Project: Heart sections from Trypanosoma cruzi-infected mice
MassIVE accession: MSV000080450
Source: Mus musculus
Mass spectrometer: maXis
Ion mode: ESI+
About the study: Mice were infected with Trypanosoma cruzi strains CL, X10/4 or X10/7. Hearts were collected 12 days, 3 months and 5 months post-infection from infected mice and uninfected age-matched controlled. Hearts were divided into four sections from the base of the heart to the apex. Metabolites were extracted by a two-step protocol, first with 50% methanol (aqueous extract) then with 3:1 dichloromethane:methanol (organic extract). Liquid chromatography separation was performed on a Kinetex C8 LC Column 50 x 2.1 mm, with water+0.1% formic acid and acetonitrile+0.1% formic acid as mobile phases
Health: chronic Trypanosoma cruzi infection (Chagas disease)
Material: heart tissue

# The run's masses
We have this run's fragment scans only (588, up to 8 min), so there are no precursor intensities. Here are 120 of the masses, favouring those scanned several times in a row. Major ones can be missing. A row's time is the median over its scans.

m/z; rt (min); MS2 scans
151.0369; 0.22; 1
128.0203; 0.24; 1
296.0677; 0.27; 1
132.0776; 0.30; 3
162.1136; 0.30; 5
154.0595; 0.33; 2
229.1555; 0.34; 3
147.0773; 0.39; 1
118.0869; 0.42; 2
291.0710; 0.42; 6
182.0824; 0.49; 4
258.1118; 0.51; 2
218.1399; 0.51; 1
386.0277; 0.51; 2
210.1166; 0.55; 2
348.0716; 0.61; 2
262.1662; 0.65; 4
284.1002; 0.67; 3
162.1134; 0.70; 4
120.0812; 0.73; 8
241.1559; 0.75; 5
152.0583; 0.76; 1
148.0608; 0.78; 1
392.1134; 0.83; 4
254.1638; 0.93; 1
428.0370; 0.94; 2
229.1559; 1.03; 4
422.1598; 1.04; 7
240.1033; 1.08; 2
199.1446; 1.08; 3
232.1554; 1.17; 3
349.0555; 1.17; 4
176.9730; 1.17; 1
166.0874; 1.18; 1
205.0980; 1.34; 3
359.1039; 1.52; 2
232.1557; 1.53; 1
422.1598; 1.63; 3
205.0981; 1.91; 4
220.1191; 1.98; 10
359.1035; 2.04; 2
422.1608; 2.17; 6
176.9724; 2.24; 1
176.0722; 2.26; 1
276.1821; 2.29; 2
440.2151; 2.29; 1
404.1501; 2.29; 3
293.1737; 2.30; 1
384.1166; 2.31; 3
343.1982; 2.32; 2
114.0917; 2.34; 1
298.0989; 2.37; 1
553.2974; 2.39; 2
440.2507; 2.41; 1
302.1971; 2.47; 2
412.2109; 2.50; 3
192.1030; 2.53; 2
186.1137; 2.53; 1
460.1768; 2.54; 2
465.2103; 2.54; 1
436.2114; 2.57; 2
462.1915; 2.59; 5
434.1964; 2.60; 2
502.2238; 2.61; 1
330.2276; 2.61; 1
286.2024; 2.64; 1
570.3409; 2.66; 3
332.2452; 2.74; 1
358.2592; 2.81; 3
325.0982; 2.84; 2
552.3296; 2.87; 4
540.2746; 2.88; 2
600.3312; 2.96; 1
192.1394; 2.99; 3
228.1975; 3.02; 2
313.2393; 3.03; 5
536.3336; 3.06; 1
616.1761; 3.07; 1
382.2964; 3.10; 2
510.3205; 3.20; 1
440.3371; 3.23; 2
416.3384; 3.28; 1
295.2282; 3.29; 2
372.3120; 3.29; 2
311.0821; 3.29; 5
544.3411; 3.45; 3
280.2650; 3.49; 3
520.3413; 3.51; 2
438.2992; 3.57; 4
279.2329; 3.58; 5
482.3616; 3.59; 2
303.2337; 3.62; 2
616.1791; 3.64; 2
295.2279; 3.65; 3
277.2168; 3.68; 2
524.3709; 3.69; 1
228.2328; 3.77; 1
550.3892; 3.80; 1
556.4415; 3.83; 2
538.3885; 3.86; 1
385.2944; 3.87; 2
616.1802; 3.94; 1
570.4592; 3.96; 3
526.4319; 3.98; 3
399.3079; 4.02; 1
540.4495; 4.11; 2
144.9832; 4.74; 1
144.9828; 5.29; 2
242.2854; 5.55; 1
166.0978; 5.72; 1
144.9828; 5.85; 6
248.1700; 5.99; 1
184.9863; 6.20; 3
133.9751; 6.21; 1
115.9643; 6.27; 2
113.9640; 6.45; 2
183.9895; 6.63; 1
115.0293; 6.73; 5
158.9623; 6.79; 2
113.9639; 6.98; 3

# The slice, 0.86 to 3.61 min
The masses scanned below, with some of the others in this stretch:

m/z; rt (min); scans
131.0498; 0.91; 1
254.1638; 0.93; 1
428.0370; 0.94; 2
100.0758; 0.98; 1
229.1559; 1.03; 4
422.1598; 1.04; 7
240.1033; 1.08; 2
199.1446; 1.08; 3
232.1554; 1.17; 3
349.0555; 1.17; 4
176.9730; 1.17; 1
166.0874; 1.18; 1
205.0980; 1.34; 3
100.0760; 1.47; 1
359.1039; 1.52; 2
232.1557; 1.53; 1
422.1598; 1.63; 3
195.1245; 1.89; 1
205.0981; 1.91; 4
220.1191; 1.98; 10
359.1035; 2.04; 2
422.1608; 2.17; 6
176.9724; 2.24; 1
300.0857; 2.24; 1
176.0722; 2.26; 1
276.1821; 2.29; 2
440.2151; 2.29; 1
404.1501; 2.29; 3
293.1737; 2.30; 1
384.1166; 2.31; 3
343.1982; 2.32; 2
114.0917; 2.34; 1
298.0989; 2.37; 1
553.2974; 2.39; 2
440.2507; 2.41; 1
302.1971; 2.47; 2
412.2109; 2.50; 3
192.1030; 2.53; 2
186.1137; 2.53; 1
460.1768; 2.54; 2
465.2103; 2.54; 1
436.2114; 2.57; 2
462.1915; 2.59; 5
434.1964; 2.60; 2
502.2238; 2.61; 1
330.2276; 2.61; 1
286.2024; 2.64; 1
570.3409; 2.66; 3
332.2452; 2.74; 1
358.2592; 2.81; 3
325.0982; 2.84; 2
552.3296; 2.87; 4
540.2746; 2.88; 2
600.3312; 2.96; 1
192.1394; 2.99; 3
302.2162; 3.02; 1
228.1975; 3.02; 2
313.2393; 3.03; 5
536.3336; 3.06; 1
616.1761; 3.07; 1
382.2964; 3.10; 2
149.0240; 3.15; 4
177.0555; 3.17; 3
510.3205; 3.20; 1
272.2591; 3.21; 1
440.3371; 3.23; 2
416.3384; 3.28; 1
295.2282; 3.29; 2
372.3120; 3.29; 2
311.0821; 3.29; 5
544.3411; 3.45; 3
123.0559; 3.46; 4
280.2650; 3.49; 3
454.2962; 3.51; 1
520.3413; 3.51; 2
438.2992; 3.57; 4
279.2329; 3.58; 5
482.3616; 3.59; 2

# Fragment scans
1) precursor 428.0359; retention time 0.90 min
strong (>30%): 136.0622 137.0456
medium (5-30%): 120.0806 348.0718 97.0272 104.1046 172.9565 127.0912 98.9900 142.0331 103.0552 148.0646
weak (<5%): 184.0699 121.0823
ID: Likely Adenosine 5'-diphosphate, Nc1ncnc2c1ncn2C1OC(COP(=O)(O)OP(=O)(O)O)C(O)C1O or a close isomer (C10H15N5O10P2, [M+H]+).
Peaks:
- 348.0718: C10H15N5O7P+ (loss of HPO3)
- 120.0806: C8H10N+
Candidates for C10H15N5O10P2 [M+H]+, with the chance of each:
- Adenosine 5'-diphosphate, Nc1ncnc2c1ncn2C1OC(COP(=O)(O)OP(=O)(O)O)C(O)C1O: 0.22
- Adenosine 3',5'-diphosphate, Nc1ncnc2c1ncn2C1OC(COP(=O)(O)O)C(OP(=O)(O)O)C1O: 0.05
- adenosine-2'-5'-diphosphate, Nc1ncnc2c1ncn2C1OC(COP(=O)(O)O)C(O)C1OP(=O)(O)O: 0.04
- Nc1ncnc2c1ncn2C1OC(CO)C(O)C1OP(=O)(O)OP(=O)(O)O: 0.03
- none of these: 0.66

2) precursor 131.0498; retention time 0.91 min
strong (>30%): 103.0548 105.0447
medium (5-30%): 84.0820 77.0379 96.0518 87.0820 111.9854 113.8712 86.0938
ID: Precursor loses CO to 103.0548. Low-mass fragments fit 103.0548 C8H7+, 84.0820 C5H10N+. Often a marker: 84.0820 (lysine or pipecolate immonium); isomers are possible. No confident formula. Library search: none.

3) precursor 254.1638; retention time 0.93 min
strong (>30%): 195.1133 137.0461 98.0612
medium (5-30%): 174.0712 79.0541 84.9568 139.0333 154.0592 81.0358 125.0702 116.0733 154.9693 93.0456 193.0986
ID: No confident formula. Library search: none.

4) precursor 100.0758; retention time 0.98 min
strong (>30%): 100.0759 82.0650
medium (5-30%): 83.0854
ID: Ion C5H10NO+, likely [M+H]+ of C5H9NO; structure open.
Peaks:
- 100.0759: C5H10NO+ (precursor)
- 82.0650: C5H8N+ (loss of H2O)

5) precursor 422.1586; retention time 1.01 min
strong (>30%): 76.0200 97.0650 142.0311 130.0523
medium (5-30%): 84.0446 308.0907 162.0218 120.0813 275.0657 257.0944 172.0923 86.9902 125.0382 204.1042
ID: Tentative composition C16H28N3O8S+. A better scan would help confirm this.
Peaks:
- 275.0657: C13H11N2O5+
- 204.1042: C9H18NO2S+
- 162.0218: C5H8NO3S+
- 142.0311: C6H8NOS+
- 120.0813: C8H10N+
- 97.0650: C6H9O+
- 86.9902: C3H3OS+
- 84.0446: C4H6NO+

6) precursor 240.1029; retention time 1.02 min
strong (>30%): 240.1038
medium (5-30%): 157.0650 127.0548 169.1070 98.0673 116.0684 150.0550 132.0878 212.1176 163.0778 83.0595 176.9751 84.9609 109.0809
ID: Tentative composition C15H14NO2+. Much of the strong signal is not assigned to this ion.

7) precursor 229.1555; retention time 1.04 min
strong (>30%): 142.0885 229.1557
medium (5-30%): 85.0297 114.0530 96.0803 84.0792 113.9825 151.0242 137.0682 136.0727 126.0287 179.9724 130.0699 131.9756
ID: Composition C11H21N2O3+; not identified further. A better scan would help confirm this. Much of the strong signal is not assigned to this ion.

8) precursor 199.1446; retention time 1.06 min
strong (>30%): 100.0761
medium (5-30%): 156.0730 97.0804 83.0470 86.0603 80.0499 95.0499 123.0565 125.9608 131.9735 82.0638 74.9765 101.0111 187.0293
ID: Tentative composition C10H19N2O2+.
Peaks:
- 100.0761: C5H10NO+ (loss of C5H9NO)
- 95.0499: C6H7O+
- 86.0603: C4H8NO+
- 82.0638: C5H8N+
- 80.0499: C5H6N+

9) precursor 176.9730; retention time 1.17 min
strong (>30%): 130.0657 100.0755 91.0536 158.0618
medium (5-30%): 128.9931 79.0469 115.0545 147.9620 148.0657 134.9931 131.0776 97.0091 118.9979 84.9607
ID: No confident formula. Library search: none.

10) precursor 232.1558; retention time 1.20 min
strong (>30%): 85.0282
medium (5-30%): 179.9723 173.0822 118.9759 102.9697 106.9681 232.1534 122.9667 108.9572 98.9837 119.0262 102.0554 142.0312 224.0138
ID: Tentative composition C11H22NO4+. Much of the strong signal is not assigned to this ion.

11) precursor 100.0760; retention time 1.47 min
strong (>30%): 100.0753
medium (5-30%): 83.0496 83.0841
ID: Tentative composition C5H10NO+. This ion alone may not settle the call.
Peaks:
- 100.0753: C5H10NO+ (precursor)
- 83.0496: C5H7O+ (loss of NH3)

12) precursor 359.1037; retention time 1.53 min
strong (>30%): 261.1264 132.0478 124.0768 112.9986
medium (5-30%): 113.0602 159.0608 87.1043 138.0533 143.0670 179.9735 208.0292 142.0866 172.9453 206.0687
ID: Ion C11H24N2O7PS+, likely [M+H]+ of C11H23N2O7PS; structure open.
Peaks:
- 261.1264: C11H21N2O3S+ (loss of H3PO4)
- 142.0866: C7H12NO2+
- 132.0478: C5H10NOS+
- 124.0768: C7H10NO+
- 113.0602: C6H9O2+
Candidates for C11H23N2O7PS [M+H]+, with the chance of each:
- Phosphopantetheine, CC(C)(COP(=O)(O)O)C(O)C(=O)NCCC(=O)NCCS: 0.46
- none of these: 0.54

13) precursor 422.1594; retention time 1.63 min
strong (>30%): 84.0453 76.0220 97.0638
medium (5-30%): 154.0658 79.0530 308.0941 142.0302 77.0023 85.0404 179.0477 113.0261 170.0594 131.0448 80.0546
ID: Ion C16H28N3O8S+, likely [M+H]+ of C16H27N3O8S; structure open. A better scan would help confirm this.
Peaks:
- 131.0448: C4H7N2O3+
- 85.0404: C3H5N2O+
- 84.0453: C4H6NO+
- 79.0530: C6H7+
- 76.0220: C2H6NS+

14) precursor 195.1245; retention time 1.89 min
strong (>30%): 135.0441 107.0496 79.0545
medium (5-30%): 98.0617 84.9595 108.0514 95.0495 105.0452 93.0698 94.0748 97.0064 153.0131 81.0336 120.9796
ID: Formula candidates: C9H15N4O+ 0.15. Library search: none.

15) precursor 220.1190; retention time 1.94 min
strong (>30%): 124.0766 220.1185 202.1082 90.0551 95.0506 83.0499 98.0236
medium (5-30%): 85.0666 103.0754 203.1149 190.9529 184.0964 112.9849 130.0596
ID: [M+H]+ of C9H17NO5, probably pantothenic acid, CC(C)(CO)C(O)C(=O)NCCC(=O)O.
Peaks:
- 220.1185: C9H18NO5+ (precursor)
- 202.1082: C9H16NO4+ (loss of H2O)
- 184.0964: C9H14NO3+ (loss of 2 H2O)
- 124.0766: C7H10NO+
- 103.0754: C5H11O2+
- 98.0236: C4H4NO2+
- 95.0506: C6H7O+
- 90.0551: C3H8NO2+
- 83.0499: C5H7O+
Candidates for C9H17NO5 [M+H]+, with the chance of each:
- pantothenic acid, CC(C)(CO)C(O)C(=O)NCCC(=O)O: 0.80
- none of these: 0.20

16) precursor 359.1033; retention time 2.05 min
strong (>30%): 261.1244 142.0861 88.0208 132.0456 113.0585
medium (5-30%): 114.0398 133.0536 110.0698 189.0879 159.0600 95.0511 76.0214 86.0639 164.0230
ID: Ion C11H24N2O7PS+, likely [M+H]+ of C11H23N2O7PS; structure open.
Peaks:
- 159.0600: C6H11N2OS+
- 142.0861: C7H12NO2+
- 132.0456: C8H6NO+
- 113.0585: C6H9O2+
- 88.0208: C3H6NS+
- 76.0214: C2H6NS+
Candidates for C11H23N2O7PS [M+H]+, with the chance of each:
- Phosphopantetheine, CC(C)(COP(=O)(O)O)C(O)C(=O)NCCC(=O)NCCS: 0.46
- none of these: 0.54

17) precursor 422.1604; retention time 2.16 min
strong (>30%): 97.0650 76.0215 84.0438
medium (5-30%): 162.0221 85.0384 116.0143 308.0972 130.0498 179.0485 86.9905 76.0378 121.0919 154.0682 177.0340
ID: Ion C16H28N3O8S+, likely [M+H]+ of C16H27N3O8S; structure open. Likely class: Carboxylic acids and derivatives.
Peaks:
- 308.0972: C15H18NO4S+
- 162.0221: C5H8NO3S+
- 154.0682: C8H12NS+
- 130.0498: C5H8NO3+
- 97.0650: C6H9O+
- 86.9905: C3H3OS+
- 85.0384: C3H5N2O+
- 84.0438: C4H6NO+
- 76.0215: C2H6NS+

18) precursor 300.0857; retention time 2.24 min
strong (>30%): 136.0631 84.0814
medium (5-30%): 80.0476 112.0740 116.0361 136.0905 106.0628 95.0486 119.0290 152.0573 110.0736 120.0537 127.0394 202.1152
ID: [M+H]+ of C10H14N5O4P; best candidate, uncertain: Besifovir, Nc1ncc2ncn(CC3(OCP(=O)(O)O)CC3)c2n1. Likely class: Imidazopyrimidines.
Peaks:
- 84.0814: C5H10N+
Candidates for C10H14N5O4P [M+H]+, with the chance of each:
- Besifovir, Nc1ncc2ncn(CC3(OCP(=O)(O)O)CC3)c2n1: 0.56
- none of these: 0.44

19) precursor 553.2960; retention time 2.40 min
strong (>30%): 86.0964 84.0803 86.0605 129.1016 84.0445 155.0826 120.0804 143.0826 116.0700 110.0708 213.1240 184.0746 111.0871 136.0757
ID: Low-mass fragments fit 116.0700 C5H10NO2+, 86.0964 C5H12N+, 86.0605 C4H8NO+, 84.0803 C5H10N+, 84.0445 C4H6NO+. Often a marker: 84.0803 (lysine or pipecolate immonium), 84.0445 (glutamate or glutamine fragment); isomers are possible. No confident formula. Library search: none.

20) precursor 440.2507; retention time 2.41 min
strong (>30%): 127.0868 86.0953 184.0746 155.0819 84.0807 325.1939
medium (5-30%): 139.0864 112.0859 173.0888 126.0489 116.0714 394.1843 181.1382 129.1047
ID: Low-mass fragments fit 116.0714 C5H10NO2+, 86.0953 C5H12N+, 84.0807 C5H10N+. Often a marker: 84.0807 (lysine or pipecolate immonium); isomers are possible. No confident formula. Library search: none.

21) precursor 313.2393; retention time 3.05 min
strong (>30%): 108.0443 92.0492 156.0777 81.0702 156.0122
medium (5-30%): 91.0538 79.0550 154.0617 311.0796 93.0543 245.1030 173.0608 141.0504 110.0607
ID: Composition C18H33O4+; not identified further. Much of the strong signal is not assigned to this ion.

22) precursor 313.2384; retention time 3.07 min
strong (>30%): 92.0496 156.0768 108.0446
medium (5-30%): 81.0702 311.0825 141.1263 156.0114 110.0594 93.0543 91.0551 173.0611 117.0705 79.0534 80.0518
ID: Composition C18H33O4+; not identified further. A better scan would help confirm this. Much of the strong signal is not assigned to this ion.

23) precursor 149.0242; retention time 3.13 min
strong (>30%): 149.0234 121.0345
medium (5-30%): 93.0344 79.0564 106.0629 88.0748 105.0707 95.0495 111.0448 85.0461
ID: Composition C8H5O3+; not identified further. A better scan would help confirm this.

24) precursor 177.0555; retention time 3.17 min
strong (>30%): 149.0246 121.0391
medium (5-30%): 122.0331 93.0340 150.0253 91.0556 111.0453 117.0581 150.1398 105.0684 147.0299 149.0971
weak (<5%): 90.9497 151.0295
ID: Ion C10H9O3+, likely [M+H]+ of C10H8O3; structure open. A better scan would help confirm this.
Peaks:
- 149.0246: C8H5O3+ (loss of C2H4)
- 111.0453: C6H7O2+ (loss of C4H2O)
- 93.0340: C6H5O+ (loss of C4H4O2)
- 91.0556: C7H7+ (loss of C3H2O3)
Candidates, with the chance of each:
- Monoethyl phthalate, CCOC(=O)c1ccccc1C(=O)O as [M+H-H2O]+: 0.08
- 1a-methyl-7aH-oxireno[2,3-b]chromen-7-one, CC12Oc3ccccc3C(=O)C1O2 as [M+H]+: 0.08
- none of these: 0.84

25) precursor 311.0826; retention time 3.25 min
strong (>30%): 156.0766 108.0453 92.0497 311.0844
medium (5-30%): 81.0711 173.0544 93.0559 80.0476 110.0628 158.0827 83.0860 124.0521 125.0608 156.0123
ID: [M+H]+ of C12H14N4O4S, probably Sulfadimethoxine, COc1cc(NS(=O)(=O)c2ccc(N)cc2)nc(OC)n1. Likely class: Benzene and substituted derivatives.
Peaks:
- 311.0844: C12H15N4O4S+ (precursor)
- 173.0544: C6H9N2O4+
- 156.0766: C6H10N3O2+
- 156.0123: C6H6NO2S+
- 125.0608: C7H9O2+
- 108.0453: C6H6NO+
- 92.0497: C6H6N+
- 83.0860: C6H11+
- 81.0711: C6H9+
Candidates for C12H14N4O4S [M+H]+, with the chance of each:
- Sulfadimethoxine, COc1cc(NS(=O)(=O)c2ccc(N)cc2)nc(OC)n1: 0.77
- sulphamoprine, COc1cc(OC)nc(NS(=O)(=O)c2ccc(N)cc2)n1: 0.08
- 2-amino-N-(4,6-dimethoxypyrimidin-2-yl)benzenesulfonamide, COc1cc(OC)nc(NS(=O)(=O)c2ccccc2N)n1: 0.03
- Sulfadoxine, COc1ncnc(NS(=O)(=O)c2ccc(N)cc2)c1OC: 0.03
- none of these: 0.09

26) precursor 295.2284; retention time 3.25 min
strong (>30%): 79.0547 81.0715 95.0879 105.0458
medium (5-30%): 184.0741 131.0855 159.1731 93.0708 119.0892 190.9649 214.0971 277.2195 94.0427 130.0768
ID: Composition C18H31O3+; not identified further. Much of the strong signal is not assigned to this ion.

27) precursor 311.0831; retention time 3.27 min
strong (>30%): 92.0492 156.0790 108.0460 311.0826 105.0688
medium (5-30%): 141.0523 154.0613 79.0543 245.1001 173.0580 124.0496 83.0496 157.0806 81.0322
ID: [M+H]+ of C12H14N4O4S, probably Sulfadimethoxine, COc1cc(NS(=O)(=O)c2ccc(N)cc2)nc(OC)n1. Likely class: Benzene and substituted derivatives.
Peaks:
- 311.0826: C12H15N4O4S+ (precursor)
- 154.0613: C6H8N3O2+
- 124.0496: C5H6N3O+
- 105.0688: C8H9+
- 92.0492: C6H6N+
- 83.0496: C5H7O+
- 79.0543: C6H7+
Candidates for C12H14N4O4S [M+H]+, with the chance of each:
- Sulfadimethoxine, COc1cc(NS(=O)(=O)c2ccc(N)cc2)nc(OC)n1: 0.80
- sulphamoprine, COc1cc(OC)nc(NS(=O)(=O)c2ccc(N)cc2)n1: 0.09
- none of these: 0.11

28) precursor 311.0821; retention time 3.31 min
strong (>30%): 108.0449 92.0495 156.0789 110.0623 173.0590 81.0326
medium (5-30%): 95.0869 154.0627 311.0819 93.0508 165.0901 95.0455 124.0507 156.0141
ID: [M+H]+ of C12H14N4O4S, probably Sulfadimethoxine, COc1cc(NS(=O)(=O)c2ccc(N)cc2)nc(OC)n1. Likely class: Benzene and substituted derivatives.
Peaks:
- 311.0819: C12H15N4O4S+ (precursor)
- 124.0507: C5H6N3O+
- 108.0449: C6H6NO+
- 95.0869: C7H11+
- 92.0495: C6H6N+
- 81.0326: C5H5O+
Candidates for C12H14N4O4S [M+H]+, with the chance of each:
- Sulfadimethoxine, COc1cc(NS(=O)(=O)c2ccc(N)cc2)nc(OC)n1: 0.78
- sulphamoprine, COc1cc(OC)nc(NS(=O)(=O)c2ccc(N)cc2)n1: 0.08
- Sulfadoxine, COc1ncnc(NS(=O)(=O)c2ccc(N)cc2)c1OC: 0.07
- none of these: 0.07

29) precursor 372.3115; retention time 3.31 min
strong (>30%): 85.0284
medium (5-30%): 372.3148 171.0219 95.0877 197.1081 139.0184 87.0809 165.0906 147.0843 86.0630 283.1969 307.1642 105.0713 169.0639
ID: Composition C21H42NO4+; not identified further. A better scan would help confirm this.

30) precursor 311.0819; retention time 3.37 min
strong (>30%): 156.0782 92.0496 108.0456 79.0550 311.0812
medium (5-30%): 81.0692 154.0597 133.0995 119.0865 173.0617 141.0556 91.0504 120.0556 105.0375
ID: [M+H]+ of C12H14N4O4S, probably Sulfadimethoxine, COc1cc(NS(=O)(=O)c2ccc(N)cc2)nc(OC)n1. Likely class: Benzene and substituted derivatives.
Peaks:
- 311.0812: C12H15N4O4S+ (precursor)
- 141.0556: C7H9O3+
- 120.0556: C6H6N3+
- 119.0865: C9H11+
- 108.0456: C6H6NO+
- 105.0375: C4H9OS+
- 92.0496: C6H6N+
- 91.0504: C2H7N2O2+
- 81.0692: C6H9+
- 79.0550: C6H7+
Candidates for C12H14N4O4S [M+H]+, with the chance of each:
- Sulfadimethoxine, COc1cc(NS(=O)(=O)c2ccc(N)cc2)nc(OC)n1: 0.78
- Sulfadoxine, COc1ncnc(NS(=O)(=O)c2ccc(N)cc2)c1OC: 0.11
- sulphamoprine, COc1cc(OC)nc(NS(=O)(=O)c2ccc(N)cc2)n1: 0.06
- none of these: 0.05

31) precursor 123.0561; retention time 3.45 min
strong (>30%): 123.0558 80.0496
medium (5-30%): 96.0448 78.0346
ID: [M+H]+ of C6H6N2O, probably Nicotinamide, NC(=O)c1cccnc1. Likely class: Pyridines and derivatives.
Peaks:
- 123.0558: C6H7N2O+ (precursor)
- 96.0448: C5H6NO+ (loss of HCN)
- 80.0496: C5H6N+ (loss of HNCO)
- 78.0346: C5H4N+ (loss of CH3NO)
Candidates for C6H6N2O [M+H]+, with the chance of each:
- Nicotinamide, NC(=O)c1cccnc1: 0.90
- none of these: 0.10

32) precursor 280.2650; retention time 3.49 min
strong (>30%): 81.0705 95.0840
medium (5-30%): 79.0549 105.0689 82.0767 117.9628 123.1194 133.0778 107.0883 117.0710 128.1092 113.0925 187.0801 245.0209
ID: Composition C18H34NO+; not identified further.

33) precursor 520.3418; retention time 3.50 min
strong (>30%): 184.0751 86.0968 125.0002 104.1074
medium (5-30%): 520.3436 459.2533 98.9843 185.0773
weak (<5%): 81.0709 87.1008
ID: Ion C26H51NO7P+, likely [M+H]+ of C26H50NO7P; structure open. Likely class: Glycerophospholipids.
Peaks:
- 520.3436: C26H51NO7P+ (precursor)
- 125.0002: C2H6O4P+
- 104.1074: C5H14NO+
- 98.9843: H4O4P+
- 86.0968: C5H12N+
- 81.0709: C6H9+

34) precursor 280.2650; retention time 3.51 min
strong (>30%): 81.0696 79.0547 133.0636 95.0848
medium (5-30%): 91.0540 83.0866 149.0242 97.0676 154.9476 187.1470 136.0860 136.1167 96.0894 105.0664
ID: Composition C18H34NO+; not identified further.

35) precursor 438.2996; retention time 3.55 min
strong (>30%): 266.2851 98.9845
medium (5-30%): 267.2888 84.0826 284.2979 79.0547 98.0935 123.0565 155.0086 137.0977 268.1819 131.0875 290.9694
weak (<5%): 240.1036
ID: A weak lead: LPE O-16:1, C21H44NO6P, [M+H]+.
Peaks:
- 266.2851: C18H36N+
- 98.9845: H4O4P+
- 79.0547: C6H7+

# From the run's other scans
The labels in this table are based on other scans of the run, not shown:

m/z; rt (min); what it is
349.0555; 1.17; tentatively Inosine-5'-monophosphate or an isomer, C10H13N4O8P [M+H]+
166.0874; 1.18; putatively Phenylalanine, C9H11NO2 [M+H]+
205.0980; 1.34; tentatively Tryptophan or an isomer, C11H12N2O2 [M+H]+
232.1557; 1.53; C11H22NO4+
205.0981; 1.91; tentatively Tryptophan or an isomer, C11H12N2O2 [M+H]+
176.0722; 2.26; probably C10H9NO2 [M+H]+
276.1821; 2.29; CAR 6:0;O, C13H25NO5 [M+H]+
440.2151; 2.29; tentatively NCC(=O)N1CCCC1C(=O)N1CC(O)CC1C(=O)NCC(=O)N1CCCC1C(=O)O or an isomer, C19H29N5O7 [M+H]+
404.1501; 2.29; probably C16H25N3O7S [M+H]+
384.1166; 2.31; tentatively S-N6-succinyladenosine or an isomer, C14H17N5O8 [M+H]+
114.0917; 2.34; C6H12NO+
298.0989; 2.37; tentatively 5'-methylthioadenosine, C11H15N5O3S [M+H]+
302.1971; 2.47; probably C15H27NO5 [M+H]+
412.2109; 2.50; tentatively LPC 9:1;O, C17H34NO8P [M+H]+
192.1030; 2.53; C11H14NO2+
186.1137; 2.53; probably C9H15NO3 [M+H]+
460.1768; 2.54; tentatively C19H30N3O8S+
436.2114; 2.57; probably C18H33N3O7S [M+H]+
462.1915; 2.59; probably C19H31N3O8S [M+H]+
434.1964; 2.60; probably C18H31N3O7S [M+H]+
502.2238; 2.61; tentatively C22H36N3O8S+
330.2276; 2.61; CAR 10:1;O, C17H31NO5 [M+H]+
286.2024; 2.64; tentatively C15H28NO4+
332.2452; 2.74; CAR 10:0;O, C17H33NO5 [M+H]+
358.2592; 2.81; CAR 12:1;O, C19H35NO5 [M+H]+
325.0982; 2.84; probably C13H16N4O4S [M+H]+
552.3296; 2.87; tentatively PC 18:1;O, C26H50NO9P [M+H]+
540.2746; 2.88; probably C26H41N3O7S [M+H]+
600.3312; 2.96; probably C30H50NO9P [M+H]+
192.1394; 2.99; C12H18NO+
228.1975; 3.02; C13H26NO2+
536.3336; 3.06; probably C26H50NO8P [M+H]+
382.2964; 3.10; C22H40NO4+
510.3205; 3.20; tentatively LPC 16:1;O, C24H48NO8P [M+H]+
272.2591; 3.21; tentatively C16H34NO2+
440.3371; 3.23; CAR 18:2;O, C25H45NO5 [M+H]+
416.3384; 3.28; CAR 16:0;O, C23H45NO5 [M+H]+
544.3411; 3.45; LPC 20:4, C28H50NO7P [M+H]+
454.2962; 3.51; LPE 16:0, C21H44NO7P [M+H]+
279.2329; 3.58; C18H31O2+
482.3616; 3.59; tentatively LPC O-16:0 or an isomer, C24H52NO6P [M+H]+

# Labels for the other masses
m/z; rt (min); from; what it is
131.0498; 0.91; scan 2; no label
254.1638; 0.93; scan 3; no label
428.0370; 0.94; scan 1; likely Adenosine 5'-diphosphate or an isomer, C10H15N5O10P2 [M+H]+
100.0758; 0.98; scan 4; probably C5H9NO [M+H]+
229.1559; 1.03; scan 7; probably C11H21N2O3+ (the spectrum may be mixed)
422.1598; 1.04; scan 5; tentatively C16H28N3O8S+
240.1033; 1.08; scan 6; tentatively C15H14NO2+ (the spectrum may be mixed)
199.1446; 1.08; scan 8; tentatively C10H19N2O2+
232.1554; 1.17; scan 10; tentatively C11H22NO4+ (the spectrum may be mixed)
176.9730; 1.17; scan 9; no label
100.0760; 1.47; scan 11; tentatively C5H10NO+
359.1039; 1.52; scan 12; probably C11H23N2O7PS [M+H]+
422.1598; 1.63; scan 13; probably C16H27N3O8S [M+H]+
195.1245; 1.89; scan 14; no label
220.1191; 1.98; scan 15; likely pantothenic acid, C9H17NO5 [M+H]+
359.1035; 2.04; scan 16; probably C11H23N2O7PS [M+H]+
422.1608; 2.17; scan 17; probably C16H27N3O8S [M+H]+
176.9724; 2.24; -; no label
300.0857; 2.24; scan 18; tentatively Besifovir, C10H14N5O4P [M+H]+
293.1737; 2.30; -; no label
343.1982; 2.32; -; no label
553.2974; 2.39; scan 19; no label
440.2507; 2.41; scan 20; no label
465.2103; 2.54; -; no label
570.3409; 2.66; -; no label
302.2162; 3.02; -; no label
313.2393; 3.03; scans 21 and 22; probably C18H33O4+ (the spectrum may be mixed)
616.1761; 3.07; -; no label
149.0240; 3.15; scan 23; probably C8H5O3+
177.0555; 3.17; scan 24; probably C10H8O3 [M+H]+
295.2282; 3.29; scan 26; probably C18H31O3+ (the spectrum may be mixed)
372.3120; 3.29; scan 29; probably C21H42NO4+
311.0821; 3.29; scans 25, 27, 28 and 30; likely Sulfadimethoxine, C12H14N4O4S [M+H]+, often an added standard
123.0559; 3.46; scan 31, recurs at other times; likely Nicotinamide, C6H6N2O [M+H]+ (perhaps background, or a peak's tail)
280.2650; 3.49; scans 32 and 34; probably C18H34NO+
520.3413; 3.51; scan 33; probably C26H50NO7P [M+H]+
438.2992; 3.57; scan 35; tentatively LPE O-16:1, C21H44NO6P [M+H]+